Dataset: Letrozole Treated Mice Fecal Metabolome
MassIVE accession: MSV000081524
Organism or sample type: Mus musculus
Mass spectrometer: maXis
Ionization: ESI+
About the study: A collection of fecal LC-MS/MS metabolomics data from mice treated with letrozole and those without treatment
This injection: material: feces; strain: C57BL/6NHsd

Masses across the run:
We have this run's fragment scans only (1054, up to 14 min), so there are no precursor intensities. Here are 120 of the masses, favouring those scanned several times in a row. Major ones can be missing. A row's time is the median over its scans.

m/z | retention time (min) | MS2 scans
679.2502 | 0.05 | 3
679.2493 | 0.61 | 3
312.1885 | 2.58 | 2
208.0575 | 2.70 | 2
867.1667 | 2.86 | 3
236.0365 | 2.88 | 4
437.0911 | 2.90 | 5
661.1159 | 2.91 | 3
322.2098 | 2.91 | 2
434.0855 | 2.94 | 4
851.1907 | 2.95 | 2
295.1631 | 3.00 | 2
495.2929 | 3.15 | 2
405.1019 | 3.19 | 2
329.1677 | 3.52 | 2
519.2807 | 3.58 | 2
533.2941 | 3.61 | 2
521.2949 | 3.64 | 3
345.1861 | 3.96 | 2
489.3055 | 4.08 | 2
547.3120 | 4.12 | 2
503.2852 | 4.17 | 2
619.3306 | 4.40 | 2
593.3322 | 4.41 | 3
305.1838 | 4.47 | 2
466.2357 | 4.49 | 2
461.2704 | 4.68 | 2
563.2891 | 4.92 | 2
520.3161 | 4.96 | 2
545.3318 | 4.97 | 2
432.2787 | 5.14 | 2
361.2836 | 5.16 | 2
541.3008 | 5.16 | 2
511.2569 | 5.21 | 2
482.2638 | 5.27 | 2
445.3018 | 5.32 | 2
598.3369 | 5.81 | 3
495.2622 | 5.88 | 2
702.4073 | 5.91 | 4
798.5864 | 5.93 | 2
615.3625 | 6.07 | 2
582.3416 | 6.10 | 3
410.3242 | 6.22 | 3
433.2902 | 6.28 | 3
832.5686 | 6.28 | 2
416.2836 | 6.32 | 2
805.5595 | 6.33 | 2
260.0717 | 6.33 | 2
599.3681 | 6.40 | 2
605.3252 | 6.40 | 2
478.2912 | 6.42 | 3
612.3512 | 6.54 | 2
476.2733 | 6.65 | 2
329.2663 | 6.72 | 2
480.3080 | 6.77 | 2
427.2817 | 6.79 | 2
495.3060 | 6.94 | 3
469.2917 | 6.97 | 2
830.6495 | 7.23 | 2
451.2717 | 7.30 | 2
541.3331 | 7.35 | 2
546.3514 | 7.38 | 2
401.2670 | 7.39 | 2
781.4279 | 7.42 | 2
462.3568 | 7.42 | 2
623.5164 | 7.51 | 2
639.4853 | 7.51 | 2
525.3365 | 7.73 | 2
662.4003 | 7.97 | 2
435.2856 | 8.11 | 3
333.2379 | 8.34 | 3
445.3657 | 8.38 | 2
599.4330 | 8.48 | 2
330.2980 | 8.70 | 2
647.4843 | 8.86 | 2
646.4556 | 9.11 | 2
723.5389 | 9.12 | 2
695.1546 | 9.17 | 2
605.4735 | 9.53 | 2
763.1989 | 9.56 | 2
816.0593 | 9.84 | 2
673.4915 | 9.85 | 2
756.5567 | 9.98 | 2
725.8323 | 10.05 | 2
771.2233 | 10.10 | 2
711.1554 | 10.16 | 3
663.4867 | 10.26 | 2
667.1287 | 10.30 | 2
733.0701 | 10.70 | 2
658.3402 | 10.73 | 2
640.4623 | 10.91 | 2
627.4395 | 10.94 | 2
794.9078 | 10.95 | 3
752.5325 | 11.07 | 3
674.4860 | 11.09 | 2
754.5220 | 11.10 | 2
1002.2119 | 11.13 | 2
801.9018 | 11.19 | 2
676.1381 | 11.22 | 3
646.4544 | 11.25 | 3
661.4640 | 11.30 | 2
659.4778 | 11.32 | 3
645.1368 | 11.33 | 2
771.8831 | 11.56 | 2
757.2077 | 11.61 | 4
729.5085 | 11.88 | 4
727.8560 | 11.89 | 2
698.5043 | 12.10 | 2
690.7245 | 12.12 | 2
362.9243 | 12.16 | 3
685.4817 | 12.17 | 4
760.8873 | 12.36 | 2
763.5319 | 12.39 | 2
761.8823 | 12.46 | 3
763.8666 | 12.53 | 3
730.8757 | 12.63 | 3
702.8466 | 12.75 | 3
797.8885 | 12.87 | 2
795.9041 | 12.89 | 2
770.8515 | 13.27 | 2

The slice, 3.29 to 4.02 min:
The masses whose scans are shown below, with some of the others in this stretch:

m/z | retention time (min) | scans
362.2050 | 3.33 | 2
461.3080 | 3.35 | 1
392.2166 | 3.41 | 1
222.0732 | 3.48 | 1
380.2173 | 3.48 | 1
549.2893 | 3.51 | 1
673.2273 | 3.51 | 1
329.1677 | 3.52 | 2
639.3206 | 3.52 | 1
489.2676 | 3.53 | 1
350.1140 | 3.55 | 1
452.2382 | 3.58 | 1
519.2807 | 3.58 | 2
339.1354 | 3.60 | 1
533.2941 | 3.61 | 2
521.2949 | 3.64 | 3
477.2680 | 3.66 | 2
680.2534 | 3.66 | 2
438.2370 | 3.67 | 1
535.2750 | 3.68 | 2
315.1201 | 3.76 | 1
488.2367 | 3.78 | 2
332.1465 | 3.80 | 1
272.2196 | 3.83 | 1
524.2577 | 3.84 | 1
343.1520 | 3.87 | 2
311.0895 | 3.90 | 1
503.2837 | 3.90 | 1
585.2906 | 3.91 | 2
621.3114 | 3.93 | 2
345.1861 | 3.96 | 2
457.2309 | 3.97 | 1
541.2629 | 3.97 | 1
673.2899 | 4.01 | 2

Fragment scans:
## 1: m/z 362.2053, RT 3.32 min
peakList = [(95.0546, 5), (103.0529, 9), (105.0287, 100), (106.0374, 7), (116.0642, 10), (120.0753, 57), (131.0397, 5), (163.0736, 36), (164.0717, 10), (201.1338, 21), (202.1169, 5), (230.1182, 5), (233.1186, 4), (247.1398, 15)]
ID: Ion formula probably C19H28N3O4+. Confidence 0.54.
Peak assignments: 247.1398 C14H19N2O2+ (C5H9NO2 lost); 202.1169 C8H16N3O3+ (C11H12O lost); 163.0736 C10H11O2+ (C9H17N3O2 lost); 120.0753 C3H10N3O2+; 105.0287 C2H5N2O3+; 103.0529 C8H7+

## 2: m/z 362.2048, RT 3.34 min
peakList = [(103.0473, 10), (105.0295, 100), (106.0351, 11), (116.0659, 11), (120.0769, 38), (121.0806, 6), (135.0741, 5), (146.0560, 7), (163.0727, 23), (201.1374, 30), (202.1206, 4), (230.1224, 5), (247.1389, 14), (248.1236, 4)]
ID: Ion formula probably C19H28N3O4+. A better scan would help confirm this.

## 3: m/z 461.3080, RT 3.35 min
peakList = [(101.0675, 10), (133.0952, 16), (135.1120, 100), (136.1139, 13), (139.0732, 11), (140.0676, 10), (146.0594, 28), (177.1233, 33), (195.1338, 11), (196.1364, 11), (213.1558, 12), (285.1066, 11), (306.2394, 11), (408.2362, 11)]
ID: Ion formula probably C24H45O8+. A better scan would help confirm this. Some main peaks are unassigned, so the spectrum may be mixed.

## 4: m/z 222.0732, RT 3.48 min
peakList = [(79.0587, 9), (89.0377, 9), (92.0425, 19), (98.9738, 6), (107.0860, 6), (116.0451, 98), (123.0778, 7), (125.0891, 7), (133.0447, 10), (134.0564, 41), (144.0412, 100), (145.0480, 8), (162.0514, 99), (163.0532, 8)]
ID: Ion formula probably C9H13NNaO4+. A better scan would help confirm this. Confidence 0.69.
Peak assignments: 162.0514 C7H9NNaO2+ (C2H4O2 lost); 145.0480 C6H9O4+ (C3H4NNa lost); 144.0412 C7H7NNaO+ (C2H6O3 lost); 134.0564 C6H9NNaO+ (C3H4O3 lost); 123.0778 C6H12NaO+ (C3HNO3 lost); 116.0451 C6H7NNa+ (C3H6O4 lost); 89.0377 C7H5+

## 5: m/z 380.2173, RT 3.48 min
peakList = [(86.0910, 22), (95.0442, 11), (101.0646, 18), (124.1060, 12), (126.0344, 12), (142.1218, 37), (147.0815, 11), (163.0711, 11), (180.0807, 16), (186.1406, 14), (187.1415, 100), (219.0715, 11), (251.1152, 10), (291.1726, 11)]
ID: Ion formula probably C19H30N3O5+. Confidence 0.53.
Peak assignments: 251.1152 C16H15N2O+; 187.1415 C9H19N2O2+ (C10H11NO3 lost); 163.0711 C8H9N3O+•; 142.1218 C8H16NO+

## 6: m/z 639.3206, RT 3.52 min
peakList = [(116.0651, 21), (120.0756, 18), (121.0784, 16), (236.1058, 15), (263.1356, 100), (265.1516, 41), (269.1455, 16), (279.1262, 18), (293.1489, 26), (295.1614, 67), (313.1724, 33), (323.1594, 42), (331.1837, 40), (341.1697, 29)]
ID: Ion formula probably C30H47N4O11+. Confidence 0.64.
Possible structures for C30H46N4O11 [M+H]+ (probability): CC(C)CC(NC(=O)C(NCC(=O)C(O)C(O)C(O)CO)C(C)O)C(=O)NC(Cc1ccccc1)C(=O)N1CCCC1C(=O)O (in silico) (14%); none of these (86%)
Peak assignments: 341.1697 C21H25O4+; 331.1837 C15H27N2O6+; 323.1594 C21H23O3+; 313.1724 C15H25N2O5+; 295.1614 C15H23N2O4+; 279.1262 C9H19N4O6+; 269.1455 C13H21N2O4+; 265.1516 C14H21N2O3+; 263.1356 C14H19N2O3+; 236.1058 C16H14NO+; 120.0756 C3H10N3O2+

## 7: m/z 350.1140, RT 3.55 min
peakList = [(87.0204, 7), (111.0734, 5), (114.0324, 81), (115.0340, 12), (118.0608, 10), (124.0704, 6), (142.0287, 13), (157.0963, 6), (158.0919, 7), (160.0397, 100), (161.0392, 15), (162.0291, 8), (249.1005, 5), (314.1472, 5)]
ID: Ion formula probably C16H20N3O4S+.

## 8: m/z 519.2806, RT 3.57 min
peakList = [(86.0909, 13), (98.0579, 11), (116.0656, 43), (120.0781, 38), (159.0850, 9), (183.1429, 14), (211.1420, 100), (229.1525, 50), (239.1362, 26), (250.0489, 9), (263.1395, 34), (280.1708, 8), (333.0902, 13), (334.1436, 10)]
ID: Ion formula probably C26H39N4O7+. Confidence 0.55.
Peak assignments: 334.1436 C12H22N4O7+•; 333.0902 C15H15N3O6+•; 263.1395 C19H19O+; 239.1362 C12H19N2O3+; 229.1525 C11H21N2O3+; 211.1420 C11H19N2O2+; 159.0850 C5H11N4O2+

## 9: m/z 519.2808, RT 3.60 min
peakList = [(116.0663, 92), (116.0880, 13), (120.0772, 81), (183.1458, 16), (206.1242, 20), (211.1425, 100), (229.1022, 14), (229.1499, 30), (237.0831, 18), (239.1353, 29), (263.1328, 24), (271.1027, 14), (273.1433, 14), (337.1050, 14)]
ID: C26H39N4O7+; most likely C26H38N4O7 as [M+H]+. No structure assigned. Confidence 0.87. Likely class: Carboxylic acids and derivatives. A better scan would help confirm this.
Peak assignments: 271.1027 C12H17NO6+•; 263.1328 C9H19N4O5+; 239.1353 C12H19N2O3+; 237.0831 C11H13N2O4+; 229.1022 C9H15N3O4+•; 211.1425 C11H19N2O2+

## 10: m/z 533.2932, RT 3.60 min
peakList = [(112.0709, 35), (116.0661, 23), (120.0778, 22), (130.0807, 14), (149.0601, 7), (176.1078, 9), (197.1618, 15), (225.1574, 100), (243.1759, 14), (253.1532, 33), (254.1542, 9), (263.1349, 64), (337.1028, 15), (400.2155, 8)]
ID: Ion formula probably C27H41N4O7+. A better scan would help confirm this. Confidence 0.73.
Peak assignments: 263.1349 C14H19N2O3+; 253.1532 C13H21N2O3+; 225.1574 C12H21N2O2+; 197.1618 C11H21N2O+

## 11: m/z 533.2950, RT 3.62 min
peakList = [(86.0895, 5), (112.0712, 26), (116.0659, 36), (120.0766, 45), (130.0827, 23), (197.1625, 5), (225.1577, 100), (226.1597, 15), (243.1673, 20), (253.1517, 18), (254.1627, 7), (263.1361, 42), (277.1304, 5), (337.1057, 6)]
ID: C27H41N4O7+; most likely C27H40N4O7 as [M+H]+. No structure assigned. A better scan would help confirm this. Confidence 0.85.
Peak assignments: 277.1304 C18H17N2O+; 263.1361 C14H19N2O3+; 254.1627 C16H20N3+; 253.1517 C13H21N2O3+; 243.1673 C12H23N2O3+; 225.1577 C12H21N2O2+; 197.1625 C11H21N2O+

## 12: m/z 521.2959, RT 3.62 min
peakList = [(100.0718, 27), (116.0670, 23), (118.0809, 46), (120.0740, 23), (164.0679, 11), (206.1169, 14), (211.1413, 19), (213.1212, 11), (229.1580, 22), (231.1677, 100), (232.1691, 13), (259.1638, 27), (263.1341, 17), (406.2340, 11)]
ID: Ion formula probably C26H41N4O7+. Confidence 0.66.
Peak assignments: 406.2340 C24H30N4O2+•; 259.1638 C12H23N2O4+; 231.1677 C11H23N2O3+; 213.1212 C10H17N2O3+; 211.1413 C11H19N2O2+; 164.0679 C9H10NO2+

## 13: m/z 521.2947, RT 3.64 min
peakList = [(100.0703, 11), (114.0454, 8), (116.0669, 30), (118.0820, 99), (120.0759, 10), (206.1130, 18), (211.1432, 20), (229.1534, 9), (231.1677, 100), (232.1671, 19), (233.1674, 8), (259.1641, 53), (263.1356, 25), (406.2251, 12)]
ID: Ion formula probably C26H41N4O7+. Confidence 0.66.
Peak assignments: 263.1356 C14H19N2O3+; 259.1641 C12H23N2O4+; 232.1671 C15H22NO+; 231.1677 C11H23N2O3+; 229.1534 C11H21N2O3+; 211.1432 C11H19N2O2+; 120.0759 C3H10N3O2+

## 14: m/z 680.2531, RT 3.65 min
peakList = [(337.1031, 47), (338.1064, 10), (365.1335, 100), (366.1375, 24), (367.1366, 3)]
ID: Ranked ion formulas (unconfirmed): C32H42NO15+ 0.34.

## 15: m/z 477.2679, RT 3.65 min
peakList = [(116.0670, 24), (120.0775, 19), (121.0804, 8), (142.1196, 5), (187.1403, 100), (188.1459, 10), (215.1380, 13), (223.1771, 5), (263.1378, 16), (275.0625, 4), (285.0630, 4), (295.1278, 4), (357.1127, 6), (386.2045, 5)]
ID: Ion formula probably C24H37N4O6+. Some main peaks are unassigned, so the spectrum may be mixed.

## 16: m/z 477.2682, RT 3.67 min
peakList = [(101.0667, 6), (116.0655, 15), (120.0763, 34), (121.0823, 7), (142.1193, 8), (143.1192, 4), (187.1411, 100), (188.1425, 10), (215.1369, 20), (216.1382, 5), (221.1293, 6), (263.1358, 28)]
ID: Ion formula probably C24H37N4O6+. A better scan would help confirm this. Confidence 0.79.
Peak assignments: 263.1358 C14H19N2O3+; 221.1293 C17H17+; 215.1369 C10H19N2O3+; 187.1411 C9H19N2O2+; 120.0763 C3H10N3O2+

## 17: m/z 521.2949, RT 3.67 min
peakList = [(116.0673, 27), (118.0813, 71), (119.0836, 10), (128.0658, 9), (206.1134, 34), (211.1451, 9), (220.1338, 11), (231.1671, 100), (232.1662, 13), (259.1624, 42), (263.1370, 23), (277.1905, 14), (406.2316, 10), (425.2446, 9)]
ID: Ion formula probably C26H41N4O7+. Confidence 0.66.
Peak assignments: 277.1905 C21H25+; 263.1370 C14H19N2O3+; 259.1624 C12H23N2O4+; 232.1662 C15H22NO+; 231.1671 C11H23N2O3+; 211.1451 C16H19+

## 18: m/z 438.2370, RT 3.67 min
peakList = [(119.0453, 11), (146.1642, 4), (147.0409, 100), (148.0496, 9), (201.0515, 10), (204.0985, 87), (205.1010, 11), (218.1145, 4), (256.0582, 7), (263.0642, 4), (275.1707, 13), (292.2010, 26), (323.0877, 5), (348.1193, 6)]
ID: Formula C25H31N3O4, ion [M+H]+. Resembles Dicoumaroyl Spermidine (O=C(C=Cc1ccc(O)cc1)NCCCCNCCCNC(=O)C=Cc1ccc(O)cc1) but not peak for peak; possibly an isomer. (Benzenoids > Benzene and substituted derivatives).
Peak assignments: 292.2010 C21H26N+ (C4H6N2O4 lost); 275.1707 C16H23N2O2+ (C9H9NO2 lost); 204.0985 C12H14NO2+; 148.0496 C7H6N3O+; 147.0409 C7H5N3O+•; 146.1642 C7H20N3+

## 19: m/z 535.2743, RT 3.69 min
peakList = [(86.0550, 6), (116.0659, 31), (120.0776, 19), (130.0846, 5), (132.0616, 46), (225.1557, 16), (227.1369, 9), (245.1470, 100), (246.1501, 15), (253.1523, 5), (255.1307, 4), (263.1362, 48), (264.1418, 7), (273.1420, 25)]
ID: The ion is C26H39N4O8+. Confidence 0.94. Likely class: Polypeptides.
Peak assignments: 273.1420 C12H21N2O5+; 263.1362 C14H19N2O3+; 253.1523 C13H21N2O3+; 245.1470 C11H21N2O4+; 227.1369 C11H19N2O3+; 130.0846 C6H12NO2+

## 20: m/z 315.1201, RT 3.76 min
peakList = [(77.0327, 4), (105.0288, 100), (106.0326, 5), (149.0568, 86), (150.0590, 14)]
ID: The ion is C18H19O5+. Some main peaks are unassigned, so the spectrum may be mixed.

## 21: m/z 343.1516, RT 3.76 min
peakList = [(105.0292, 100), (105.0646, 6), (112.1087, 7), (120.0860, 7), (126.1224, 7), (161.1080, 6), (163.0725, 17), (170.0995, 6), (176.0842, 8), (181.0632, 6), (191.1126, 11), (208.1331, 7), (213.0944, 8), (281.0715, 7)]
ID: Ion formula probably C20H23O5+. Some main peaks are unassigned, so the spectrum may be mixed.

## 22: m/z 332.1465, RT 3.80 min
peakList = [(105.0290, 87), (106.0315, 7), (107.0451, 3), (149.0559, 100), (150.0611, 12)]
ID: The ion is C18H22NO5+. A better scan would help confirm this. Some main peaks are unassigned, so the spectrum may be mixed.

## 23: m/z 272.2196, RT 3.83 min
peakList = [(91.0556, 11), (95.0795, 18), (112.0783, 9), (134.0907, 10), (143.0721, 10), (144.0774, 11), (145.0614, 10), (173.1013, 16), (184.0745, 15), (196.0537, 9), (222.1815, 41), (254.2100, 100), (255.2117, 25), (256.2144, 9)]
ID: Ranked ion formulas (unconfirmed): C15H30NO3+ 0.84. If right, neutral C15H29NO3, [M+H]+. Under C15H30NO3+: assigned ions: 254.2100 C15H28NO2+, 222.1815 C14H24NO+.

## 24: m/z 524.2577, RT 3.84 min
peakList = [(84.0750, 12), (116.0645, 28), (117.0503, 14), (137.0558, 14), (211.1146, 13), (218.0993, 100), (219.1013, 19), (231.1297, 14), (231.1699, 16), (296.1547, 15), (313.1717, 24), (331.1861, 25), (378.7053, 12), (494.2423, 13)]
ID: Precursor loses CH2O to 494.2423.

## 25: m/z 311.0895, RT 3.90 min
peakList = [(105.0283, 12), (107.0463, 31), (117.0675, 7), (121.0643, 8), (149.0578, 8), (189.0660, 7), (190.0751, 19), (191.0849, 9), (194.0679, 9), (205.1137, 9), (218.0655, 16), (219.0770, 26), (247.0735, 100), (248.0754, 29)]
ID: Ion formula probably C18H15O5+. Confidence 0.79.
Peak assignments: 247.0735 C17H11O2+ (CH2O2 + H2O lost); 219.0770 C16H11O+ (C2H4O4 lost); 190.0751 C15H10+•; 149.0578 C9H9O2+ (C9H6O3 lost); 121.0643 C8H9O+ (C10H6O4 lost); 117.0675 C9H9+ (C9H6O5 lost)

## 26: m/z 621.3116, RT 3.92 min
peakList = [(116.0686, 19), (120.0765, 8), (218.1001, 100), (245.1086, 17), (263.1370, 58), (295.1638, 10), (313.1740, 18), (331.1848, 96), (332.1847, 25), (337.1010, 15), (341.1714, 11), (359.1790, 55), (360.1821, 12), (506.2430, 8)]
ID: C30H45N4O10+; most likely C30H44N4O10 as [M+H]+. No structure assigned. Confidence 0.84.
Peak assignments: 506.2430 C25H36N3O8+ (C5H9NO2 lost); 332.1847 C22H24N2O+•; 313.1740 C15H25N2O5+; 295.1638 C15H23N2O4+; 263.1370 C14H19N2O3+; 218.1001 C9H16NO5+; 116.0686 C5H10NO2+

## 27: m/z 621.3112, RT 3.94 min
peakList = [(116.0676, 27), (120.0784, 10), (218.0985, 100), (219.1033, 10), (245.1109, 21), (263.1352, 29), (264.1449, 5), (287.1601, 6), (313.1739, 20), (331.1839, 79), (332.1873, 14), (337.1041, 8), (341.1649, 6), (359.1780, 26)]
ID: C30H45N4O10+; most likely C30H44N4O10 as [M+H]+. No structure assigned. Confidence 0.85.
Peak assignments: 359.1780 C16H27N2O7+; 331.1839 C15H27N2O6+; 313.1739 C15H25N2O5+; 287.1601 C18H23O3+; 264.1449 C17H18N3+; 263.1352 C14H19N2O3+; 245.1109 C10H17N2O5+; 120.0784 C8H10N+

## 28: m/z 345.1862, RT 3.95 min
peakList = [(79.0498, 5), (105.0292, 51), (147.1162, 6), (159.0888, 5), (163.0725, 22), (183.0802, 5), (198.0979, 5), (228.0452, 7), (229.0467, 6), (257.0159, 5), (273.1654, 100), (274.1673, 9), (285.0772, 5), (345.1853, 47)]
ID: C15H30NaO7+; most likely C15H30O7 as [M+Na]+. No structure assigned. A better scan would help confirm this. Confidence 0.86.
Possible structures for C15H30O7 [M+Na]+ (probability): CCCCOCCOCCOCCOCCOCCC(=O)O (21%); CC(O)COC(C)COC(C)COC(C)COCCC(=O)O (6%); CC(O)COC(C)COC(C)COC(C)COC(C)C(=O)O (in silico) (5%); none of these (68%)
Peak assignments: 345.1853 C15H30NaO7+ precursor; 163.0725 C10H11O2+; 147.1162 C11H15+

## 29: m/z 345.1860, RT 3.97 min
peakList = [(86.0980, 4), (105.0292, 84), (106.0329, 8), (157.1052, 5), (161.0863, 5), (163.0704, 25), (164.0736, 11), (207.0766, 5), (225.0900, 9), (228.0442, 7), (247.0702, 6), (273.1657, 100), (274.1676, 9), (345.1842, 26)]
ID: C15H30NaO7+; most likely C15H30O7 as [M+Na]+. No structure assigned. A better scan would help confirm this. Confidence 0.86.
Possible structures for C15H30O7 [M+Na]+ (probability): CCCCOCCOCCOCCOCCOCCC(=O)O (21%); CC(O)COC(C)COC(C)COC(C)COCCC(=O)O (6%); CC(O)COC(C)COC(C)COC(C)COC(C)C(=O)O (in silico) (5%); none of these (68%)

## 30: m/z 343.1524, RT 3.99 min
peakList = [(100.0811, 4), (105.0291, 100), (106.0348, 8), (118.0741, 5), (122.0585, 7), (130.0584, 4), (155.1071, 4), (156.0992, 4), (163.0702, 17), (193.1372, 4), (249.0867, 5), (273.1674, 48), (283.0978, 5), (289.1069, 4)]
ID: The ion is C20H23O5+. A better scan would help confirm this. Some main peaks are unassigned, so the spectrum may be mixed.

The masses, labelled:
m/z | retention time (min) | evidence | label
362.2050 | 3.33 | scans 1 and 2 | tentatively C19H28N3O4+
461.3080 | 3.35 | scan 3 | tentatively C24H45O8+ (the spectrum may be mixed)
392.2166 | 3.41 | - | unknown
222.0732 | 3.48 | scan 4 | tentatively C9H13NNaO4+
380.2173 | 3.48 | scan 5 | tentatively C19H30N3O5+
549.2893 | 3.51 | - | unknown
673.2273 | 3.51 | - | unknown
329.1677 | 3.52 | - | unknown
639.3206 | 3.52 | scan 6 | tentatively C30H47N4O11+
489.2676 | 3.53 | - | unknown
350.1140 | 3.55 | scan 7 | tentatively C16H20N3O4S+
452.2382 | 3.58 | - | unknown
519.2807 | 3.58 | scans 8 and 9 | probably C26H38N4O7 [M+H]+
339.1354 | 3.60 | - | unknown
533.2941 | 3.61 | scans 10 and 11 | probably C27H40N4O7 [M+H]+
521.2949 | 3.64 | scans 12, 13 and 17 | tentatively C26H41N4O7+
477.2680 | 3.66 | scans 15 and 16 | tentatively C24H37N4O6+ (the spectrum may be mixed)
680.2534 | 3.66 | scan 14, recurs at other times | unknown (perhaps background, or a peak's tail)
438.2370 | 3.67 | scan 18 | tentatively Dicoumaroyl Spermidine or an isomer, C25H31N3O4 [M+H]+
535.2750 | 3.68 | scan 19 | C26H39N4O8+
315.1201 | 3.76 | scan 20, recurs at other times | probably C18H19O5+ (the spectrum may be mixed) (perhaps background, or a peak's tail)
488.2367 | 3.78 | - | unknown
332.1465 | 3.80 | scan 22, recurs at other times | probably C18H22NO5+ (the spectrum may be mixed) (perhaps background, or a peak's tail)
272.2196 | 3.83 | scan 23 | unknown
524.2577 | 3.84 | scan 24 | unknown
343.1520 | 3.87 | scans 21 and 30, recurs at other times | tentatively C20H23O5+ (the spectrum may be mixed) (perhaps background, or a peak's tail)
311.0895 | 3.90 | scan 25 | tentatively C18H15O5+
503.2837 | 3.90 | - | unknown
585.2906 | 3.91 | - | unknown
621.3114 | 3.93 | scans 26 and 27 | probably C30H44N4O10 [M+H]+
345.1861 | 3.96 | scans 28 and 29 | probably C15H30O7 [M+Na]+
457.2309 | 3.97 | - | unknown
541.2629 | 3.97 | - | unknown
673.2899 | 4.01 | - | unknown